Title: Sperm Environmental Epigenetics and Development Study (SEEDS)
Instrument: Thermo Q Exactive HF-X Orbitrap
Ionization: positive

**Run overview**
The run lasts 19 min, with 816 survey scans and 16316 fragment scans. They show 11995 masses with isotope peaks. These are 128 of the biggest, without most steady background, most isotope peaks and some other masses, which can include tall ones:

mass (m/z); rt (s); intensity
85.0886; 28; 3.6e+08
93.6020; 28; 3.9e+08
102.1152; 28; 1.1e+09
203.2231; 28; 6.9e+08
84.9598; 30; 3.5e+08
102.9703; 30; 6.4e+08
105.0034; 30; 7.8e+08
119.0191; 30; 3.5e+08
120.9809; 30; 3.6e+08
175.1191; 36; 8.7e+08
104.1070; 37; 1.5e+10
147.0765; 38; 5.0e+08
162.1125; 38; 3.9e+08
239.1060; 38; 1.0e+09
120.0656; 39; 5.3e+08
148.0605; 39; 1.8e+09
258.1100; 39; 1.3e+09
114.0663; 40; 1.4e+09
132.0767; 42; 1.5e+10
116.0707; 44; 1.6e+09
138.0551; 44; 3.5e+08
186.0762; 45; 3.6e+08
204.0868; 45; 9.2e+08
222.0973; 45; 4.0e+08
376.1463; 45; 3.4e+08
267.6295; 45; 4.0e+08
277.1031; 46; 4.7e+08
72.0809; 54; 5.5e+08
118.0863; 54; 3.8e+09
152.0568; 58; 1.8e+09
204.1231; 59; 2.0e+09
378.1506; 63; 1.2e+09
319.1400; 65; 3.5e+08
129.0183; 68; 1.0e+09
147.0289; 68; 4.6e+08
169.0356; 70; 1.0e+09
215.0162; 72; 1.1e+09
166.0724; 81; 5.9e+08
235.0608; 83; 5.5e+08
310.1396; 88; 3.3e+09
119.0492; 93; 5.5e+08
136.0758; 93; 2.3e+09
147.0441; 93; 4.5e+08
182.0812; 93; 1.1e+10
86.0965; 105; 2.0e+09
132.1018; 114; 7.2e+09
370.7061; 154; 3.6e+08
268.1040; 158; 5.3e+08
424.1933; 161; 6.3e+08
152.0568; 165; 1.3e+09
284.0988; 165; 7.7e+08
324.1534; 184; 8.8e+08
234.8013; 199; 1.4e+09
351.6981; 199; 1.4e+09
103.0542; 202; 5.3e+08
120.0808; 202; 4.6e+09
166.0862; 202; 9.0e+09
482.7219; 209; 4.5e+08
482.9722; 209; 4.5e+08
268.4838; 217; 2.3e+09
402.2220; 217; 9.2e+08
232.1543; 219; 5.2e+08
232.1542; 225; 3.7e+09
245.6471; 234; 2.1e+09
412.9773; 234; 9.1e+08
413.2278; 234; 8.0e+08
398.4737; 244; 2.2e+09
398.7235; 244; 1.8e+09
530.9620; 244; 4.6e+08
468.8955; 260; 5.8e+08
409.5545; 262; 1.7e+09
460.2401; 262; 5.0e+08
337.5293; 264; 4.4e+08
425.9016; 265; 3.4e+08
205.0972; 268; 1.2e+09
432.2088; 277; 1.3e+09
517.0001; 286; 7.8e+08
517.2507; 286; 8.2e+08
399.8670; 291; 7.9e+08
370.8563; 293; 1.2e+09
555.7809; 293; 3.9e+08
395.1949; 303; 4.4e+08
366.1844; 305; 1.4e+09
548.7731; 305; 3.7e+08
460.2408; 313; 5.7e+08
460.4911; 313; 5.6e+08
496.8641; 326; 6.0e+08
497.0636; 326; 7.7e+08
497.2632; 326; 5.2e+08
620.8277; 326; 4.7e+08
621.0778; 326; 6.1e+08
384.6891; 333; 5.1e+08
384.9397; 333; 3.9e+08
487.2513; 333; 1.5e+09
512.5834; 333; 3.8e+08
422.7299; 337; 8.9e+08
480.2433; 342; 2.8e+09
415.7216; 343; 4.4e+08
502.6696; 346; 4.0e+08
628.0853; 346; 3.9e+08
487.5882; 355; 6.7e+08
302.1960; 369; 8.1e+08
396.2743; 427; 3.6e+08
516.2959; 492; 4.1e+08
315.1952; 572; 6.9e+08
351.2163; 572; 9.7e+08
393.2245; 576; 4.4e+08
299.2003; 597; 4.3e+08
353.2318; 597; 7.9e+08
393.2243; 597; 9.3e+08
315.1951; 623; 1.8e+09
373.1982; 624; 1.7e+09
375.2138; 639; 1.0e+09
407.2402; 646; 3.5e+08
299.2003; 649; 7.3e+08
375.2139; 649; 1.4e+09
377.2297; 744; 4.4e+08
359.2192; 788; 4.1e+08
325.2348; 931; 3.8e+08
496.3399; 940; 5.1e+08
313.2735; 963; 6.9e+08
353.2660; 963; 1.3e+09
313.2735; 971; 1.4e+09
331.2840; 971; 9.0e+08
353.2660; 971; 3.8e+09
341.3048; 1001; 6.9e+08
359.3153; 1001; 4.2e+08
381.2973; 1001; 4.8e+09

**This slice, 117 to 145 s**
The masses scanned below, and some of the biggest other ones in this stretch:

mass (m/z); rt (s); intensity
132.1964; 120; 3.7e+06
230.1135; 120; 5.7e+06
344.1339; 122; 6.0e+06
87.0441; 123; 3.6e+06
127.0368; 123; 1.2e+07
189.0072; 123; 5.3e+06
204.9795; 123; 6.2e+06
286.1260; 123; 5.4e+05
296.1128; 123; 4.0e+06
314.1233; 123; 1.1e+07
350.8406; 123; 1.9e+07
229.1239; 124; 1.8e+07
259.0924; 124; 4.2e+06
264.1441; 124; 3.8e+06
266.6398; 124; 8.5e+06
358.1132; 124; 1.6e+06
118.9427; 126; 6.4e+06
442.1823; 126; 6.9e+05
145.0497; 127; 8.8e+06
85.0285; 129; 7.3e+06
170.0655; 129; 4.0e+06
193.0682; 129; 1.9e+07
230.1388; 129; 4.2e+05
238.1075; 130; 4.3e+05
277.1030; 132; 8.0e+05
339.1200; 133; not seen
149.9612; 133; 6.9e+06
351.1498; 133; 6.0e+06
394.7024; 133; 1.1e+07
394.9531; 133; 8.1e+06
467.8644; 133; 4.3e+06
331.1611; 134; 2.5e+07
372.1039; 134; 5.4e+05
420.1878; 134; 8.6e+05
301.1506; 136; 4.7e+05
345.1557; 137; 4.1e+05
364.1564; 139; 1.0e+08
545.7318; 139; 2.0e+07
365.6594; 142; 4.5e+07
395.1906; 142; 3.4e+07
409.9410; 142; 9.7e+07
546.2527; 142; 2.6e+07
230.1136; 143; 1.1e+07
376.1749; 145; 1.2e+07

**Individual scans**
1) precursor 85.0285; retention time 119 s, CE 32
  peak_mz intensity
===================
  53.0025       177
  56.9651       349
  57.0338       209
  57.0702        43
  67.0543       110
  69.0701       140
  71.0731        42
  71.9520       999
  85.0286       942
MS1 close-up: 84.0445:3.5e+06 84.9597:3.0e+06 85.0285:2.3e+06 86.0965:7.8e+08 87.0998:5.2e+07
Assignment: Tentative composition C4H5O2+. Another ion of the same compound would help confirm this. The spectrum may be mixed.

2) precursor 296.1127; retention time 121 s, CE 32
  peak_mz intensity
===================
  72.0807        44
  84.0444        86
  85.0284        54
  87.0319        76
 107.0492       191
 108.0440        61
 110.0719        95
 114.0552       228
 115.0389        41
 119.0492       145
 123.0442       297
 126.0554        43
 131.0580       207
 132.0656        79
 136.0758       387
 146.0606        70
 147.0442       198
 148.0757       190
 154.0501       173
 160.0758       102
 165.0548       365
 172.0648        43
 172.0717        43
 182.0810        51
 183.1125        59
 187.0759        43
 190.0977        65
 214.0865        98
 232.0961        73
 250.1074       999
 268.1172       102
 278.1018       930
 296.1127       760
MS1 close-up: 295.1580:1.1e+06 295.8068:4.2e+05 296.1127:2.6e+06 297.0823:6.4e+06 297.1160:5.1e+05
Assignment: Composition C14H18NO6+; not identified further. Class: Carboxylic acids and derivatives.
Fragment ions:
72.0807 C4H10N+
84.0444 C4H6NO+
85.0284 C4H5O2+
107.0492 C7H7O+
108.0440 C6H6NO+
114.0552 C5H8NO2+
115.0389 C5H7O3+
119.0492 C8H7O+
123.0442 C7H7O2+
126.0554 C6H8NO2+
132.0656 C5H10NO3+
136.0758 C8H10NO+
146.0606 C9H8NO+
147.0442 C9H7O2+
148.0757 C9H10NO+
154.0501 C7H8NO3+
160.0758 C10H10NO+
165.0548 C9H9O3+
182.0810 C9H12NO3+
187.0759 C12H11O2+
214.0865 C13H12NO2+
232.0961 C13H14NO3+
250.1074 C13H16NO4+
268.1172 C13H18NO5+
278.1018 C14H16NO5+
296.1127 C14H18NO6+ (precursor)

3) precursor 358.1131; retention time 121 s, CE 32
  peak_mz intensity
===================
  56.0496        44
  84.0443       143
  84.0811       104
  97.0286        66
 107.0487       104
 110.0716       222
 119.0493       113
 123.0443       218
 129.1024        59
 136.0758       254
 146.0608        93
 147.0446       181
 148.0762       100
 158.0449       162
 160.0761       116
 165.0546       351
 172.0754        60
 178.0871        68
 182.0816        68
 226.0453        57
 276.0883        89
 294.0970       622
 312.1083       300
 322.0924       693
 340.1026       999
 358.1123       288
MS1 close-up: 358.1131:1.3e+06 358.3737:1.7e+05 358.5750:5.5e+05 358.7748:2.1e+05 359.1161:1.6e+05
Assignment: C15H20NO9+; most likely C15H19NO9 as [M+H]+. No structure assigned. Class: Carboxylic acids and derivatives.
Possible structures for C15H19NO9 [M+H]+ (probability):
O=C(O)C(Cc1ccc(O)cc1)NC(=O)C1OC(O)C(O)C(O)C1O (in silico) 16%
not listed 84%
Fragment ions:
56.0496 C3H6N+
84.0443 C4H6NO+
84.0811 C5H10N+
97.0286 C5H5O2+
107.0487 C7H7O+
119.0493 C8H7O+
123.0443 C7H7O2+
136.0758 C8H10NO+
146.0608 C9H8NO+
147.0446 C9H7O2+
148.0762 C9H10NO+
158.0449 C6H8NO4+
160.0761 C10H10NO+
165.0546 C9H9O3+
172.0754 C11H10NO+
178.0871 C10H12NO2+
182.0816 C9H12NO3+
294.0970 C14H16NO6+
312.1083 C14H18NO7+
322.0924 C15H16NO7+
340.1026 C15H18NO8+
358.1123 C15H20NO9+ (precursor)

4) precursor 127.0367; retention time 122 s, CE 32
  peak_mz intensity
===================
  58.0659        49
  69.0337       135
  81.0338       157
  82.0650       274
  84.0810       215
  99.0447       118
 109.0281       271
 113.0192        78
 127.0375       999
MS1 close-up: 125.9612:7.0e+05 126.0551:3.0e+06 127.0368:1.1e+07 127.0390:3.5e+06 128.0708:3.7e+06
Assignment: Low-mass fragments fit 109.0281 C6H5O2+. No formula scored well. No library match.

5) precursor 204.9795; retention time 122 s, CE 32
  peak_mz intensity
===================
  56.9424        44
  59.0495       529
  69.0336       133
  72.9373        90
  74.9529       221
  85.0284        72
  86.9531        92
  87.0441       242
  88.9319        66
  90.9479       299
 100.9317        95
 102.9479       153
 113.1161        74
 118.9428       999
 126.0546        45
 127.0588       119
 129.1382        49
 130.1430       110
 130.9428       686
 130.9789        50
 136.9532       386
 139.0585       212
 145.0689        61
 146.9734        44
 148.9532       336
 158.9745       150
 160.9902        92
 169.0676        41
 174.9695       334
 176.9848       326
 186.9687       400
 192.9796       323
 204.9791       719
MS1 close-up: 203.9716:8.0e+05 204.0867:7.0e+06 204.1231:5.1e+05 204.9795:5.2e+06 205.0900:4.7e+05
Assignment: Likely inorganic or metal-containing ion.

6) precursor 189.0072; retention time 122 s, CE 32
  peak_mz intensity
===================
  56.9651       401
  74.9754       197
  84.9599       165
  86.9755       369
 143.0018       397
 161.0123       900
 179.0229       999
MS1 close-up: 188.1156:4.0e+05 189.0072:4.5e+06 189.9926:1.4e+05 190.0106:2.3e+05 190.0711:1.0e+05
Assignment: Reads as calcium adduct ion (CaC5H9O5+).

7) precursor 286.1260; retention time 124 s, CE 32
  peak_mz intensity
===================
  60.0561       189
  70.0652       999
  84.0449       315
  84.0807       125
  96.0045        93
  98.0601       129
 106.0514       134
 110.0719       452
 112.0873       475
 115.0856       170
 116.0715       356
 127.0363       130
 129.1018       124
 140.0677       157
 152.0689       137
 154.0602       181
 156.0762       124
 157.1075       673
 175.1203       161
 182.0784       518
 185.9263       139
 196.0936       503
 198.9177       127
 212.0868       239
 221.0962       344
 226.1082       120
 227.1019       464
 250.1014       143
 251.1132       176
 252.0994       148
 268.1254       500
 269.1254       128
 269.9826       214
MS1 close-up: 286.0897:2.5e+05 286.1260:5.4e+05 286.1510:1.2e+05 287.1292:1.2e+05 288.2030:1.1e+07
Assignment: Tentative composition C11H21NNaO6+. A better scan would help confirm this.
Fragment ions:
70.0652 C4H8N+
84.0449 C4H6NO+
84.0807 C5H10N+
98.0601 C5H8NO+
116.0715 C5H10NO2+
127.0363 C4H8NaO3+
140.0677 C5H11NNaO2+
152.0689 C6H11NNaO2+
182.0784 C7H13NNaO3+
196.0936 C8H15NNaO3+
226.1082 C11H16NO4+

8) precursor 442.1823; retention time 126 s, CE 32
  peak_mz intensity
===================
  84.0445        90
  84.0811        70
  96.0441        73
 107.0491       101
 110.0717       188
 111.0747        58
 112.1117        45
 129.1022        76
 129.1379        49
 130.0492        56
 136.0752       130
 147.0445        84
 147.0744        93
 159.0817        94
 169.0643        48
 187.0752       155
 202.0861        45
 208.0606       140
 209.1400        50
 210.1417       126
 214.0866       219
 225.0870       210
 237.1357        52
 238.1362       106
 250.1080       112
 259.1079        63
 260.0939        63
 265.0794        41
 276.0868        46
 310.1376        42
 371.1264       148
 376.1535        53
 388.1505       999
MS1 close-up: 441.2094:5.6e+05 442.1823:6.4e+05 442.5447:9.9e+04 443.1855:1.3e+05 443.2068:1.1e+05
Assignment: Mass differences fit 3 H2O to 388.1505. Low-mass fragments fit 129.1022 C6H13N2O+, 110.0717 C5H8N3+, 107.0491 C7H7O+, 96.0441 C5H6NO+, 84.0811 C5H10N+, 84.0445 C4H6NO+. Formula candidates: C19H28N3O9+ 0.44. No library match.

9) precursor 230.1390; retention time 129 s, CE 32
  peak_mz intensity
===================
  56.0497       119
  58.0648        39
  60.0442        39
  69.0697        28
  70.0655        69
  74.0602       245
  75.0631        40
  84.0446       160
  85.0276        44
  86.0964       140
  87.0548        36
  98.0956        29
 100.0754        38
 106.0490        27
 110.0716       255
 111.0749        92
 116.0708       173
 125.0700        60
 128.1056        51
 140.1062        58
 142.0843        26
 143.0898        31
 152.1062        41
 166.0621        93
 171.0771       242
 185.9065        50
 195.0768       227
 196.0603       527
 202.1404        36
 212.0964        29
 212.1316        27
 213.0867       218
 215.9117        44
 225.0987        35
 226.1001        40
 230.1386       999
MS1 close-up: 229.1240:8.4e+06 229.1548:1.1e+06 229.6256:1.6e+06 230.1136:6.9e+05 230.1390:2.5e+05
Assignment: Composition C11H20NO4+; not identified further. A better scan would help confirm this. The spectrum may be mixed.

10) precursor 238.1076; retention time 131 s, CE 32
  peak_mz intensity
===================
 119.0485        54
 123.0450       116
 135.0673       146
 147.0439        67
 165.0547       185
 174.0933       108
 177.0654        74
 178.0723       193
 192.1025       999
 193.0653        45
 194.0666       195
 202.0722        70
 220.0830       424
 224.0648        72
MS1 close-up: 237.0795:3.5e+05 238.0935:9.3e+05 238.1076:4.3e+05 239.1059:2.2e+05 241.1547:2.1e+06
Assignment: [M+H]+ of C12H15NO4; best candidate, uncertain: 3-(4-hydroxyphenyl)-2-(2-oxopropylamino)propanoic acid, CC(=O)CNC(Cc1ccc(O)cc1)C(=O)O. Class: Carboxylic acids and derivatives. The spectrum may be mixed.
Possible structures for C12H15NO4 [M+H]+ (probability):
3-(4-hydroxyphenyl)-2-(2-oxopropylamino)propanoic acid, CC(=O)CNC(Cc1ccc(O)cc1)C(=O)O 67%
not listed 33%
Fragment ions:
119.0485 C8H7O+
123.0450 C7H7O2+
135.0673 C8H9NO+•
147.0439 C9H7O2+
165.0547 C9H9O3+
192.1025 C11H14NO2+

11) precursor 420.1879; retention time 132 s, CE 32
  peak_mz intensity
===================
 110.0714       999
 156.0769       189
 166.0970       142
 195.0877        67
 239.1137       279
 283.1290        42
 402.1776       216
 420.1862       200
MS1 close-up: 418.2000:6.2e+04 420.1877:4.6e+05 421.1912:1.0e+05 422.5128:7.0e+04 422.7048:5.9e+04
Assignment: [M+H]+ of C19H25N5O6; a weak lead is CC(O)C(NC(=O)C(N)Cc1cnc[nH]1)C(=O)NC(Cc1ccc(O)cc1)C(=O)O or something close to it.
Fragment ions:
110.0714 C5H8N3+
156.0769 C6H10N3O2+
166.0970 C8H12N3O+
195.0877 C8H11N4O2+
239.1137 C10H15N4O3+
283.1290 C13H19N2O5+
402.1776 C19H24N5O5+
420.1862 C19H26N5O6+ (precursor)

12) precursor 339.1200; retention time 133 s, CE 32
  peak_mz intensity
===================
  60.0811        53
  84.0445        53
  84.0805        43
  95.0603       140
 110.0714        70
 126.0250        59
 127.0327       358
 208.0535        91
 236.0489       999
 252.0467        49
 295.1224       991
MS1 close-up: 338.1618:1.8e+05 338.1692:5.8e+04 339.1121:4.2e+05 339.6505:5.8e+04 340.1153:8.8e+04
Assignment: Low-mass fragments fit 110.0714 C5H8N3+, 95.0603 C5H7N2+, 84.0445 C4H6NO+, 60.0811 C3H10N+. No formula scored well. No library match.

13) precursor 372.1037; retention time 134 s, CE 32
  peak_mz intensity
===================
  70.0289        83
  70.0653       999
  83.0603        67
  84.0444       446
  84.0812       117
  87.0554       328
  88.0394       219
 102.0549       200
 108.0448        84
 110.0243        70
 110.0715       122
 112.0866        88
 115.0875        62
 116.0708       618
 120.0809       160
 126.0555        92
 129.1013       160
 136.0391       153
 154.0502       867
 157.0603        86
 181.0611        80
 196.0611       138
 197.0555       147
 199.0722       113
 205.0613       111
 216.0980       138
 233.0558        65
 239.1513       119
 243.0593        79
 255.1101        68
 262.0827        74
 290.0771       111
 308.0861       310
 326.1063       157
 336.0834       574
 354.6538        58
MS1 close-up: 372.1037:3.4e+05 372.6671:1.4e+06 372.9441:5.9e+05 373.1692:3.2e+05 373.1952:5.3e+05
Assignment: Tentative composition C14H18N3O9+. The spectrum may be mixed.
Fragment ions:
70.0289 C3H4NO+
70.0653 C4H8N+
83.0603 C4H7N2+
84.0444 C4H6NO+
84.0812 C5H10N+
87.0554 C3H7N2O+
88.0394 C3H6NO2+
102.0549 C4H8NO2+
108.0448 C6H6NO+
110.0243 C5H4NO2+
110.0715 C5H8N3+
112.0866 C5H10N3+
115.0875 C5H11N2O+
116.0708 C5H10NO2+
120.0809 C8H10N+
126.0555 C6H8NO2+
136.0391 C7H6NO2+
154.0502 C7H8NO3+
157.0603 C6H9N2O3+
181.0611 C8H9N2O3+
196.0611 C9H10NO4+
197.0555 C8H9N2O4+
199.0722 C8H11N2O4+
205.0613 C10H9N2O3+
216.0980 C8H14N3O4+
233.0558 C11H9N2O4+
262.0827 C12H12N3O4+
290.0771 C13H12N3O5+
308.0861 C10H16N2O9+•
336.0834 C14H14N3O7+

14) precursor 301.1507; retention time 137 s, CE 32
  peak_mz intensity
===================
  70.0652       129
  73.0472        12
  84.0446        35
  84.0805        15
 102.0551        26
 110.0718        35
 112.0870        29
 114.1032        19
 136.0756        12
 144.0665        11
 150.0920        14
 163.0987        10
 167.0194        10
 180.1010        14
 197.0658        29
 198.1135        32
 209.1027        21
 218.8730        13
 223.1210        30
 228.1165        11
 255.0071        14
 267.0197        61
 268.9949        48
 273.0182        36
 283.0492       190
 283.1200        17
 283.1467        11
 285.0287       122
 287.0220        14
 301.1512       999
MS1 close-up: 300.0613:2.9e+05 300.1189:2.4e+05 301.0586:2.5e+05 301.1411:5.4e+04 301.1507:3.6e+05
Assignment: Tentative composition C12H21N4O5+. Another ion of the same compound would help confirm this. The spectrum may be mixed.

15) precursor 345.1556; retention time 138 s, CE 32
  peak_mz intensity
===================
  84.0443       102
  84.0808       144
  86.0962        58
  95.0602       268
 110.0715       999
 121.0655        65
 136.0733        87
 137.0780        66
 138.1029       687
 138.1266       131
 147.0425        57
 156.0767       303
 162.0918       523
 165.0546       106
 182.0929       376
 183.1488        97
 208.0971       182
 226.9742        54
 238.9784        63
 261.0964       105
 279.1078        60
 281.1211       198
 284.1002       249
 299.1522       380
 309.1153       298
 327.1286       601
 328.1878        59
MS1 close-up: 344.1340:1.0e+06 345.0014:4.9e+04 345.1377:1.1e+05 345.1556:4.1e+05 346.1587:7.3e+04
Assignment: Tentative composition C17H21N4O4+.
Fragment ions:
84.0443 C4H6NO+
84.0808 C5H10N+
86.0962 C5H12N+
95.0602 C5H7N2+
110.0715 C5H8N3+
121.0655 C8H9O+
138.1029 C7H12N3+
156.0767 C6H10N3O2+
162.0918 C10H12NO+
165.0546 C9H9O3+
182.0929 C8H12N3O2+
208.0971 C11H14NO3+

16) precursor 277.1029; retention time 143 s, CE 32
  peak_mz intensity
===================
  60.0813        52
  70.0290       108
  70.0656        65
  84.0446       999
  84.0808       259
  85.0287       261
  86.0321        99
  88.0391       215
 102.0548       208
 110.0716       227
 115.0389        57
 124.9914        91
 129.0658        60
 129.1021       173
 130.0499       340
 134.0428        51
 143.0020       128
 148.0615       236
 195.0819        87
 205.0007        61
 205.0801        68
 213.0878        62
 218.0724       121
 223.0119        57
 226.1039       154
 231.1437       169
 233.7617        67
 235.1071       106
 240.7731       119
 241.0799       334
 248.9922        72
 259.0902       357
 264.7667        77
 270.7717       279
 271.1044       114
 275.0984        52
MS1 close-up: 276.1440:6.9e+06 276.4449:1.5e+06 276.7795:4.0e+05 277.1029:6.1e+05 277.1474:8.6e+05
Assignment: Low-mass fragments fit 148.0615 C6H6N5+, 130.0499 C5H8NO3+, 129.1021 C6H13N2O+, 129.0658 C5H9N2O2+, 115.0389 C5H7O3+, 110.0716 C5H8N3+, 102.0548 C4H8NO2+, 88.0391 C3H6NO2+, 85.0287 C4H5O2+, 84.0808 C5H10N+, 84.0446 C4H6NO+, 70.0656 C4H8N+, 70.0290 C3H4NO+, 60.0813 C3H10N+. No formula scored well. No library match. The spectrum may be mixed.

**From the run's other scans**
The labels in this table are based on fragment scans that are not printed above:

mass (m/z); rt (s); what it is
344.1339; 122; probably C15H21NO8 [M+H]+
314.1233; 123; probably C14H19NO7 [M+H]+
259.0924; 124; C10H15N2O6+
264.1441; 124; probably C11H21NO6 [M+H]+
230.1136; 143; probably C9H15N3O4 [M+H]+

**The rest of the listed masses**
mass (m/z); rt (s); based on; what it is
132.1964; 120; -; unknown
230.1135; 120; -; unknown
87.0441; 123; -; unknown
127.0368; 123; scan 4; unknown
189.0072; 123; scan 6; probably a calcium adduct ion
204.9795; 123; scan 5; probably an inorganic or metal-containing ion
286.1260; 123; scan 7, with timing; probably [M+Na]+ of the molecule that gives 264.1441 (C11H21NO6)
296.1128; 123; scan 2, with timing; probably [M+H-H2O]+ of the molecule that gives 314.1233 (C14H19NO7)
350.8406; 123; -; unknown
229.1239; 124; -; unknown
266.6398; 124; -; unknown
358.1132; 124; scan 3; probably C15H19NO9 [M+H]+
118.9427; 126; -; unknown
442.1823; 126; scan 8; unknown
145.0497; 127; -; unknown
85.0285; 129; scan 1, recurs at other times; tentatively C4H5O2+ (the spectrum may be mixed) (perhaps background, or a peak's tail)
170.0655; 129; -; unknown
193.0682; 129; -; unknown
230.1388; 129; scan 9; probably C11H20NO4+ (the spectrum may be mixed)
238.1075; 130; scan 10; tentatively 3-(4-hydroxyphenyl)-2-(2-oxopropylamino)propanoic acid, C12H15NO4 [M+H]+ (the spectrum may be mixed)
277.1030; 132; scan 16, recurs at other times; unknown (perhaps background, or a peak's tail)
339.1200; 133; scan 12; unknown
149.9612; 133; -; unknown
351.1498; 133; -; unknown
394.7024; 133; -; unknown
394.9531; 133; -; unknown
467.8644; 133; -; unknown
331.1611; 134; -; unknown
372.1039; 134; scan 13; tentatively C14H18N3O9+ (the spectrum may be mixed)
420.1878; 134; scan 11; tentatively CC(O)C(NC(=O)C(N)Cc1cnc[nH]1)C(=O)NC(Cc1ccc(O)cc1)C(=O)O or an isomer, C19H25N5O6 [M+H]+
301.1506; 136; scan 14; tentatively C12H21N4O5+ (the spectrum may be mixed)
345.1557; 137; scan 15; tentatively C17H21N4O4+
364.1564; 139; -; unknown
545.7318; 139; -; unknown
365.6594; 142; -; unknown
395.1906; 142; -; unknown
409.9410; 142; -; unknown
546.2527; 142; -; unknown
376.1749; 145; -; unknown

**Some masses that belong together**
- At 123 s, 2 masses probably come from one molecule, C14H19NO7: 314.1233 [M+H]+ and 296.1128 [M+H-H2O]+.
- At 124 s, 2 masses probably come from one molecule, C11H21NO6: 264.1441 [M+H]+ and 286.1260 [M+Na]+.